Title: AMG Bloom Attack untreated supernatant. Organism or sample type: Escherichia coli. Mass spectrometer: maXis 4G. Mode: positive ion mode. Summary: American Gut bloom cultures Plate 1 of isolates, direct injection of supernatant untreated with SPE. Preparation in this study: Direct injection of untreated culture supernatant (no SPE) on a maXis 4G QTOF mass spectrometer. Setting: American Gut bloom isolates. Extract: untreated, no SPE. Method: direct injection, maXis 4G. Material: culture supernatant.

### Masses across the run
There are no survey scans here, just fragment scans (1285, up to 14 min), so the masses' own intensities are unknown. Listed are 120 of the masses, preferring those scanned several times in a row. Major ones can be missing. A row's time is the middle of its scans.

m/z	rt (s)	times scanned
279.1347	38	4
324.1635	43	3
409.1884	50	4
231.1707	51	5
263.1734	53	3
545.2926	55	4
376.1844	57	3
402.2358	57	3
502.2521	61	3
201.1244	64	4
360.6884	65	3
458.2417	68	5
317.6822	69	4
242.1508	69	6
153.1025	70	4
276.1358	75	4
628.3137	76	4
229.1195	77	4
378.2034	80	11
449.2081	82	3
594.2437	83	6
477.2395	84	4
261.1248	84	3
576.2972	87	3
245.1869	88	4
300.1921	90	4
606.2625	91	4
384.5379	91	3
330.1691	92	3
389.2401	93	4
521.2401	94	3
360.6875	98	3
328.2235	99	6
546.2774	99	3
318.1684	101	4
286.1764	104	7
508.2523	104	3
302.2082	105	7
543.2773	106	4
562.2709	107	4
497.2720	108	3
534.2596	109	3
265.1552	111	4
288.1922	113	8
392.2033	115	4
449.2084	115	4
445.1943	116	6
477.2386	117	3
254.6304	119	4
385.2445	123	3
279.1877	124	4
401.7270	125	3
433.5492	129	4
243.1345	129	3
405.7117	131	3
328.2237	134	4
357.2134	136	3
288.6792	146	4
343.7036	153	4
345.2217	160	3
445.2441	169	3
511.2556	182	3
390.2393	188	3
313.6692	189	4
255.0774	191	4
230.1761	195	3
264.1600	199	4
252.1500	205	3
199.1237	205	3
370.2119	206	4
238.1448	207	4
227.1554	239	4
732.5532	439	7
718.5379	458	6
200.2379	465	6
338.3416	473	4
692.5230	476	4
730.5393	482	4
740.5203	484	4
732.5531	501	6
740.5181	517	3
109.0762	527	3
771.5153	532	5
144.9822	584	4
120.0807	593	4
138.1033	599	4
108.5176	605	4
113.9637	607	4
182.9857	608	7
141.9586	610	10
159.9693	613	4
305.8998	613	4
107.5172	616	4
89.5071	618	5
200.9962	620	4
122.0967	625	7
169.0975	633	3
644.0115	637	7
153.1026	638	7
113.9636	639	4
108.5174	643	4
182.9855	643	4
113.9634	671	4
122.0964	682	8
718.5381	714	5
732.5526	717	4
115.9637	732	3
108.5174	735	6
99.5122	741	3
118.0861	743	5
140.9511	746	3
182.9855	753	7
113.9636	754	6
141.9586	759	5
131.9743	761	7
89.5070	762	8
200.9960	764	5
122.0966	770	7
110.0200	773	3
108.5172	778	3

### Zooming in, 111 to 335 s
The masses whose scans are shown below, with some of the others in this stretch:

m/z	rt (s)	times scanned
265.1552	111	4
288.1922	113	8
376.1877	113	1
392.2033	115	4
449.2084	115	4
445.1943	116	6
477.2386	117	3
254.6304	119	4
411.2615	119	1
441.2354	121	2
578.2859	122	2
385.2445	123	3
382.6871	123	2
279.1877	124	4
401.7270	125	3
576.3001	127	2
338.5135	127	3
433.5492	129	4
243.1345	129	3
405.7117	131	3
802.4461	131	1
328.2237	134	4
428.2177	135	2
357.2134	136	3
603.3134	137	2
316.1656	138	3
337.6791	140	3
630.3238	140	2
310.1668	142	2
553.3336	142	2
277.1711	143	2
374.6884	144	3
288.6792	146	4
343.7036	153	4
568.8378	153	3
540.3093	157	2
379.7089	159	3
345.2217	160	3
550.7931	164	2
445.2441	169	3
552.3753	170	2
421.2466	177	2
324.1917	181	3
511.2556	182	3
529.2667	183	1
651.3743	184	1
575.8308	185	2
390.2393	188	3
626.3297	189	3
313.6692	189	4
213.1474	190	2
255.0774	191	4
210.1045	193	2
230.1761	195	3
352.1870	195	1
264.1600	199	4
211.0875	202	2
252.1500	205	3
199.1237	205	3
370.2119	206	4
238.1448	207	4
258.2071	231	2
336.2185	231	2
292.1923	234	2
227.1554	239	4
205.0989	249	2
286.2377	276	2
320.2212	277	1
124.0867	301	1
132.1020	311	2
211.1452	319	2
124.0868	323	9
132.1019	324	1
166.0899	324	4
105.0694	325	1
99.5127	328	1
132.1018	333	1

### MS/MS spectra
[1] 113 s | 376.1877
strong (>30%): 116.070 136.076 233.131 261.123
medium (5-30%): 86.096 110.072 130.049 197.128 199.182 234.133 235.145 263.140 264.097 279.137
Composition C19H26N3O5+; not identified further. Estimated probability 0.98.
Fragment ions:
  m/z 279.137 C17H17N3O+•
  m/z 264.097 C12H14N3O4+
  m/z 263.140 C14H19N2O3+
  m/z 261.123 C14H17N2O3+
  m/z 235.145 C13H19N2O2+
  m/z 197.128 C10H17N2O2+
  m/z 136.076 C8H10NO+
  m/z 130.049 C5H8NO3+
  m/z 116.070 C5H10NO2+
  m/z 110.072 C5H8N3+
  m/z 86.096 C5H12N+

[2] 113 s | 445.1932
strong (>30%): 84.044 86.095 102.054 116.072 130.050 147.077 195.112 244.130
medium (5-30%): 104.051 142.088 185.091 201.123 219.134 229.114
Low-mass fragments fit 130.050 C5H8NO3+, 102.054 C4H8NO2+, 84.044 C4H6NO+. Often a marker: 84.044 (glutamate or glutamine fragment); isomers are possible.

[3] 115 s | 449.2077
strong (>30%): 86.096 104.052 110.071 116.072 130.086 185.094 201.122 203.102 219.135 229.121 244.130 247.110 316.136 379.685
Likely formula C18H32N4O7S ([M+H]+, ion C18H33N4O7S+). This scan alone may not settle the call. Estimated probability 0.70.
Structure candidates for C18H32N4O7S [M+H]+, most likely first:
  0.24 CSCCC(NC(=O)C(NC(=O)C(N)C(C)O)C(C)O)C(=O)N1CCCC1C(=O)O
  0.76 other
Fragment ions:
  m/z 247.110 C10H19N2O3S+
  m/z 244.130 C10H18N3O4+
  m/z 229.121 C13H15N3O+•
  m/z 219.135 C9H19N2O4+
  m/z 203.102 C8H15N2O4+
  m/z 201.122 C9H17N2O3+
  m/z 185.094 C11H11N3+•
  m/z 130.086 C6H12NO2+
  m/z 116.072 C5H10NO2+
  m/z 110.071 C5H8N3+
  m/z 104.052 C4H10NS+
  m/z 86.096 C5H12N+

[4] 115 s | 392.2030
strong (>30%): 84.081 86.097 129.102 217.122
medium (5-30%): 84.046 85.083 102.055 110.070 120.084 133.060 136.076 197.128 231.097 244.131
Low-mass fragments fit 136.076 C8H10NO+, 102.055 C4H8NO2+, 86.097 C5H12N+, 84.081 C5H10N+. Often a marker: 86.097 (leucine or isoleucine immonium), 84.081 (lysine or pipecolate immonium); isomers are possible.

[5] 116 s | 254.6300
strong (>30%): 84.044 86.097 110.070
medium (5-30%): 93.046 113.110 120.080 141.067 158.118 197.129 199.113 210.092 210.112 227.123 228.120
No confident match or formula.

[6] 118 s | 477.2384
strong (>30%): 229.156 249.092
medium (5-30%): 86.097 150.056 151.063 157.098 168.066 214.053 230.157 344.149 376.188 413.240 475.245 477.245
Likely formula C20H36N4O7S ([M+H]+, ion C20H37N4O7S+). Estimated probability 0.89. Likely class: Polypeptides.
Structure candidates for C20H36N4O7S [M+H]+, most likely first:
  0.08 CCC(C)C(NC(=O)C1CCCN1C(=O)C(CCS(C)=O)NC(=O)C(N)C(C)O)C(=O)O (in silico)
  0.03 CC(C)CC(NC(=O)C1CCCN1C(=O)C(CCS(C)=O)NC(=O)C(N)C(C)O)C(=O)O (in silico)
  0.89 other
Fragment ions:
  m/z 344.149 C11H26N3O7S+
  m/z 229.156 C11H21N2O3+
  m/z 214.053 C9H12NO3S+
  m/z 168.066 C8H10NO3+
  m/z 157.098 C7H13N2O2+
  m/z 151.063 C8H9NO2+•
  m/z 150.056 C8H8NO2+
  m/z 86.097 C5H12N+

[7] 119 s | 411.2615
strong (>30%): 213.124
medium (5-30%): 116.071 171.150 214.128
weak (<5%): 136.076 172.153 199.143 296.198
Likely CC(C)C(N)C(=O)NC(C(=O)N1CCCC1C(=O)N1CCCC1C(=O)O)C(C)C or a close isomer (C20H34N4O5, [M+H]+). Estimated probability 0.78. Likely class: Polypeptides.
Fragment ions:
  m/z 213.124 C10H17N2O3+
  m/z 199.143 C10H19N2O2+
  m/z 171.150 C9H19N2O+
  m/z 116.071 C5H10NO2+

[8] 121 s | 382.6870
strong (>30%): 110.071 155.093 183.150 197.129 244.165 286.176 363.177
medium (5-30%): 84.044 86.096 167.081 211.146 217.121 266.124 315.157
Low-mass fragments fit 86.096 C5H12N+. Often a marker: 86.096 (leucine or isoleucine immonium); isomers are possible.

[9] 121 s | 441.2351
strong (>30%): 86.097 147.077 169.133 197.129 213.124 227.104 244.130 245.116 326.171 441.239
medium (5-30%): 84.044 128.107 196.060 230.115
Low-mass fragments fit 86.097 C5H12N+. Often a marker: 86.097 (leucine or isoleucine immonium); isomers are possible.

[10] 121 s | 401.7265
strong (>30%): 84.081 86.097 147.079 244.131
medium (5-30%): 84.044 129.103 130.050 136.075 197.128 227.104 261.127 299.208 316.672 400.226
Low-mass fragments fit 130.050 C5H8NO3+, 129.103 C6H13N2O+, 86.097 C5H12N+, 84.081 C5H10N+, 84.044 C4H6NO+. Often a marker: 86.097 (leucine or isoleucine immonium), 84.081 (lysine or pipecolate immonium); isomers are possible.

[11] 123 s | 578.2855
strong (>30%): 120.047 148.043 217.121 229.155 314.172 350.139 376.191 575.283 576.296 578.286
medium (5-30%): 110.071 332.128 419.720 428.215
Likely formula C24H43N5O9S ([M+H]+, ion C24H44N5O9S+). Estimated probability 0.84.
Structure candidates for C24H43N5O9S [M+H]+, most likely first:
  0.07 CC(C)CC(NC(=O)C1CCCN1C(=O)C(CCS(C)=O)NC(=O)C(NC(=O)C(N)C(C)O)C(C)O)C(=O)O (in silico)
  0.03 CCC(C)C(NC(=O)C1CCCN1C(=O)C(CCS(C)=O)NC(=O)C(NC(=O)C(N)C(C)O)C(C)O)C(=O)O (in silico)
  0.90 other
Fragment ions:
  m/z 578.286 precursor
  m/z 376.191 C16H30N3O5S+
  m/z 350.139 C13H24N3O6S+
  m/z 332.128 C13H22N3O5S+
  m/z 314.172 C14H24N3O5+
  m/z 229.155 C11H21N2O3+
  m/z 148.043 C5H10NO2S+
  m/z 120.047 C4H10NOS+
  m/z 110.071 C5H8N3+

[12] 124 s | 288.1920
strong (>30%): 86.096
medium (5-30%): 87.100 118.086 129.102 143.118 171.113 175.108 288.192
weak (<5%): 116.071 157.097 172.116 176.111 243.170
[M+H]+ of C13H25N3O4; a weak lead is Ile-Gly-Val, CCC(C)C(N)C(=O)NCC(=O)NC(C(=O)O)C(C)C or something close to it. Estimated probability 0.56. Likely class: Polypeptides.
Fragment ions:
  m/z 288.192 precursor
  m/z 175.108 C7H15N2O3+
  m/z 171.113 C8H15N2O2+
  m/z 143.118 C7H15N2O+
  m/z 129.102 C6H13N2O+
  m/z 118.086 C5H12NO2+
  m/z 86.096 C5H12N+

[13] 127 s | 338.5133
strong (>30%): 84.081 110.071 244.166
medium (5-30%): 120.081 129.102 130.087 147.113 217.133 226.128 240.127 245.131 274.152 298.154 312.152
Low-mass fragments fit 120.081 C8H10N+, 84.081 C5H10N+. Often a marker: 84.081 (lysine or pipecolate immonium); isomers are possible.

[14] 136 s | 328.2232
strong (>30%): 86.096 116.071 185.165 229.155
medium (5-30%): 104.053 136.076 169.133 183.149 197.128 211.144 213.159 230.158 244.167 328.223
Likely formula C16H29N3O4 ([M+H]+, ion C16H30N3O4+). This scan alone may not settle the call. Estimated probability 0.89.
Structure candidates for C16H29N3O4 [M+H]+, most likely first:
  0.40 Diprotin B, CC(C)CC(NC(=O)C1CCCN1C(=O)C(N)C(C)C)C(=O)O
  0.25 CCC(C)C(NC(=O)C1CCCN1C(=O)C(N)C(C)C)C(=O)O
  0.35 other
Fragment ions:
  m/z 328.223 precursor
  m/z 229.155 C11H21N2O3+
  m/z 213.159 C11H21N2O2+
  m/z 211.144 C11H19N2O2+
  m/z 197.128 C10H17N2O2+
  m/z 185.165 C10H21N2O+
  m/z 183.149 C10H19N2O+
  m/z 169.133 C9H17N2O+
  m/z 136.076 C8H10NO+
  m/z 116.071 C5H10NO2+
  m/z 86.096 C5H12N+

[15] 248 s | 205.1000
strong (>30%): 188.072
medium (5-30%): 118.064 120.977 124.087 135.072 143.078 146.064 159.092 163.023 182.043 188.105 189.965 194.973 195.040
Losses from the precursor: NH3 to 188.072.

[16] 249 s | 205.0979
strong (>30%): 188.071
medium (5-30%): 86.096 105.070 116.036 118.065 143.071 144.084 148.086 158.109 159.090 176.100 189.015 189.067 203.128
Likely formula C11H12N2O2 ([M+H]+, ion C11H13N2O2+). Estimated probability 0.87.
Structure candidates for C11H12N2O2 [M+H]+, most likely first:
  0.16 Tryptophan, NC(Cc1c[nH]c2ccccc12)C(=O)O
  0.03 2-(1H-indol-3-ylmethylamino)acetic acid, O=C(O)CNCc1c[nH]c2ccccc12
  0.81 other
Fragment ions:
  m/z 188.071 C11H10NO2+
  m/z 118.065 C8H8N+
  m/z 116.036 C7H4N2+•
  m/z 105.070 C8H9+

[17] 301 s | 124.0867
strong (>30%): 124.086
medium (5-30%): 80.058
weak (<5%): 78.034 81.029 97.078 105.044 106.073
Composition C6H10N3+; not identified further. This scan alone may not settle the call.

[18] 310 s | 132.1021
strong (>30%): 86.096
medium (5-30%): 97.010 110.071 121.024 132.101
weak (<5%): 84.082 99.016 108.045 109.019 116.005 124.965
Likely formula C6H13NO2 ([M+H]+, ion C6H14NO2+). Estimated probability 0.85. Likely class: Carboxylic acids and derivatives. This scan alone may not settle the call.
Structure candidates for C6H13NO2 [M+H]+, most likely first:
  0.27 Isoleucine, CCC(C)C(N)C(=O)O
  0.04 Leucine, CC(C)CC(N)C(=O)O
  0.69 other
Fragment ions:
  m/z 132.101 precursor
  m/z 86.096 C5H12N+
  m/z 84.082 C5H10N+

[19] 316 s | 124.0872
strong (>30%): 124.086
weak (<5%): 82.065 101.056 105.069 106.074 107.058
Likely formula C6H9N3 ([M+H]+, ion C6H10N3+).

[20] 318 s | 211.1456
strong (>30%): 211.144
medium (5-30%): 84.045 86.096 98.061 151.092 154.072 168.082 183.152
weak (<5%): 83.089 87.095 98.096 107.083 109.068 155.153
Composition C11H19N2O2+; not identified further. This scan alone may not settle the call.

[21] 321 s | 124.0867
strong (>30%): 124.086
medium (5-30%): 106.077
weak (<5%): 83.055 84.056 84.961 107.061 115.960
Likely formula C6H9N3 ([M+H]+, ion C6H10N3+).

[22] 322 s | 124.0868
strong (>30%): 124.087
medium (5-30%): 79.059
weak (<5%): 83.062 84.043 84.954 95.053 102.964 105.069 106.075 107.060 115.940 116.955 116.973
Tentative composition C6H10N3+. This scan alone may not settle the call.

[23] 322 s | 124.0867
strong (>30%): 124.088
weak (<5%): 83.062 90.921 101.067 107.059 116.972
Tentative composition C6H10N3+. This scan alone may not settle the call.

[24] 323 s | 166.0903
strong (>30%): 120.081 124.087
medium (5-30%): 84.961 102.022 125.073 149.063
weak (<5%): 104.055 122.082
Not annotated.

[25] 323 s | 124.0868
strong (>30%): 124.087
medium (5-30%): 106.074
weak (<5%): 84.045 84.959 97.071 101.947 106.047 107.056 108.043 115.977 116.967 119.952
Tentative composition C6H10N3+.

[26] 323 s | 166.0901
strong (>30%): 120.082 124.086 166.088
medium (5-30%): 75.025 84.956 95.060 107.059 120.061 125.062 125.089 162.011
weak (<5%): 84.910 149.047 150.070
Unassigned.

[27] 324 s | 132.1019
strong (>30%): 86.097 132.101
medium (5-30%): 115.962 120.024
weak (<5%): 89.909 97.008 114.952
[M+H]+ of C6H13NO2; a weak lead is Leucine, CC(C)CC(N)C(=O)O or something close to it. Estimated probability 0.52. Likely class: Carboxylic acids and derivatives.
Fragment ions:
  m/z 132.101 precursor
  m/z 86.097 C5H12N+

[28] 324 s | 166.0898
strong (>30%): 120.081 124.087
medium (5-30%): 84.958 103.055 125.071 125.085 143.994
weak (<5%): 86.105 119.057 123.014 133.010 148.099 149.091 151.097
Unknown.

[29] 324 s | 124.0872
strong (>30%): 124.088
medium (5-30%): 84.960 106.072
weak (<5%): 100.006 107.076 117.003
Likely formula C6H9N3 ([M+H]+, ion C6H10N3+).

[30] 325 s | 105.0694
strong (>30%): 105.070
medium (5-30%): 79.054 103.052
Composition C8H9+; not identified further. This scan alone may not settle the call.

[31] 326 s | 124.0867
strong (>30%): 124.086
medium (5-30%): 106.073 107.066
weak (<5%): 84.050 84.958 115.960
Tentative composition C6H10N3+.

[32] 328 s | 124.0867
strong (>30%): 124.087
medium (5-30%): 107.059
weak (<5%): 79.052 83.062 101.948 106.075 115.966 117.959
Composition C6H10N3+; not identified further. This scan alone may not settle the call.

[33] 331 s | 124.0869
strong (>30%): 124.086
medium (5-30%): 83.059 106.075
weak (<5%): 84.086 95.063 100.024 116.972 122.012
Tentative composition C6H10N3+.

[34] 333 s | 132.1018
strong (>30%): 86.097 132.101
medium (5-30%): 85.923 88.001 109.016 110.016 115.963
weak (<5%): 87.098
[M+H]+ of C6H13NO2; a weak lead is Leucine, CC(C)CC(N)C(=O)O or something close to it. Estimated probability 0.52. Likely class: Carboxylic acids and derivatives.
Fragment ions:
  m/z 132.101 precursor
  m/z 86.097 C5H12N+

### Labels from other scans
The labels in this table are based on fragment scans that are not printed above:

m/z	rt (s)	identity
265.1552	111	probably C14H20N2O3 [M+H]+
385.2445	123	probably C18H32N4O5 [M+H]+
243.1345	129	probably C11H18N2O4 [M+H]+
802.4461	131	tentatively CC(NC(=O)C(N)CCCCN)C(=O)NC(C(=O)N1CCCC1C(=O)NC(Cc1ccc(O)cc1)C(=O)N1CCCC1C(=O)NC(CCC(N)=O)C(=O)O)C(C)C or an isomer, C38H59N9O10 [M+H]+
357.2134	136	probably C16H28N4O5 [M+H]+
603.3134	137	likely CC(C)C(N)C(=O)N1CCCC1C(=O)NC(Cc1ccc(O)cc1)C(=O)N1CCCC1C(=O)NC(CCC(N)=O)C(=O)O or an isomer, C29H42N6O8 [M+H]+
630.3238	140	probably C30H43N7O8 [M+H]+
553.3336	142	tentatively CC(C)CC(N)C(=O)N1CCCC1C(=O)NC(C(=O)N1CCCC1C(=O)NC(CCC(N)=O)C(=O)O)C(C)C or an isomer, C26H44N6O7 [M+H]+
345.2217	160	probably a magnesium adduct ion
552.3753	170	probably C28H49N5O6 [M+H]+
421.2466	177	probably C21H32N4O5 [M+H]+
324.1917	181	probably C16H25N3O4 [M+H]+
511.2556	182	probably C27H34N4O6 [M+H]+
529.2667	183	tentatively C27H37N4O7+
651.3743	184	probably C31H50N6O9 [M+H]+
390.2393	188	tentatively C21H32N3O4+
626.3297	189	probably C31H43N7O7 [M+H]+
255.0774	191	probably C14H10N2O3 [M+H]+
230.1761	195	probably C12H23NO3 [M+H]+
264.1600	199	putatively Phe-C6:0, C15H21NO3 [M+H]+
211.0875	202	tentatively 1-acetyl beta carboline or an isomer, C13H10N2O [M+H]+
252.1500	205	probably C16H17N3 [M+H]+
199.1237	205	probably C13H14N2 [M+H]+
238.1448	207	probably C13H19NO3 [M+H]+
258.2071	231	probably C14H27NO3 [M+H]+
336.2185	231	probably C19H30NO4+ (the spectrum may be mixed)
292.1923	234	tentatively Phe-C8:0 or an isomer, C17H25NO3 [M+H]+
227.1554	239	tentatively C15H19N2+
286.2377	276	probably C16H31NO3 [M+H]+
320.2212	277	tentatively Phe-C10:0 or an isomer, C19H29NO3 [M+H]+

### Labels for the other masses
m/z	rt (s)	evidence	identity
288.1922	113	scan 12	tentatively Ile-Gly-Val or an isomer, C13H25N3O4 [M+H]+
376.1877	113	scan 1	C19H26N3O5+
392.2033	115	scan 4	no label
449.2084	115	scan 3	probably C18H32N4O7S [M+H]+
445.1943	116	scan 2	no label
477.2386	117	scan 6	probably C20H36N4O7S [M+H]+
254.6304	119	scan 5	no label
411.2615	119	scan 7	likely CC(C)C(N)C(=O)NC(C(=O)N1CCCC1C(=O)N1CCCC1C(=O)O)C(C)C or an isomer, C20H34N4O5 [M+H]+
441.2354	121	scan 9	no label
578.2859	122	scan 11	probably C24H43N5O9S [M+H]+
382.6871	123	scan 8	no label
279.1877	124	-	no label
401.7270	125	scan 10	no label
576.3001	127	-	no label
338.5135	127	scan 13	no label
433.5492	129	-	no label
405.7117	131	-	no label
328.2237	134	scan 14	probably C16H29N3O4 [M+H]+
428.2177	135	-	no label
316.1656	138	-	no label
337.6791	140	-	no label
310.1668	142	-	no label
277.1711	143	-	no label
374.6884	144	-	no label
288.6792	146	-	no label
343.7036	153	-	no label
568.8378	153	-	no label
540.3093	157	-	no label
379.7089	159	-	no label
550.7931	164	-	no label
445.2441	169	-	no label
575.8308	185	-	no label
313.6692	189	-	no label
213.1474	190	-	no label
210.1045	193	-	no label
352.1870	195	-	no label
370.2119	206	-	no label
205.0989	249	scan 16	probably C11H12N2O2 [M+H]+
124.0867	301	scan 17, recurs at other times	probably C6H10N3+ (perhaps background, or a peak's tail)
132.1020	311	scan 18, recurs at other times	probably C6H13NO2 [M+H]+ (perhaps background, or a peak's tail)
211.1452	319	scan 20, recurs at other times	probably C11H19N2O2+ (perhaps background, or a peak's tail)
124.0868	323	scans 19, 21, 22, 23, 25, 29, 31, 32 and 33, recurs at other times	probably C6H9N3 [M+H]+ (perhaps background, or a peak's tail)
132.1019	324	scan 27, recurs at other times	tentatively Leucine or an isomer, C6H13NO2 [M+H]+ (perhaps background, or a peak's tail)
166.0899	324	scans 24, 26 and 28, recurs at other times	no label (perhaps background, or a peak's tail)
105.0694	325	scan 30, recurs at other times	probably C8H9+ (perhaps background, or a peak's tail)
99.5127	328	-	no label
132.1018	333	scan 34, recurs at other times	tentatively Leucine or an isomer, C6H13NO2 [M+H]+ (perhaps background, or a peak's tail)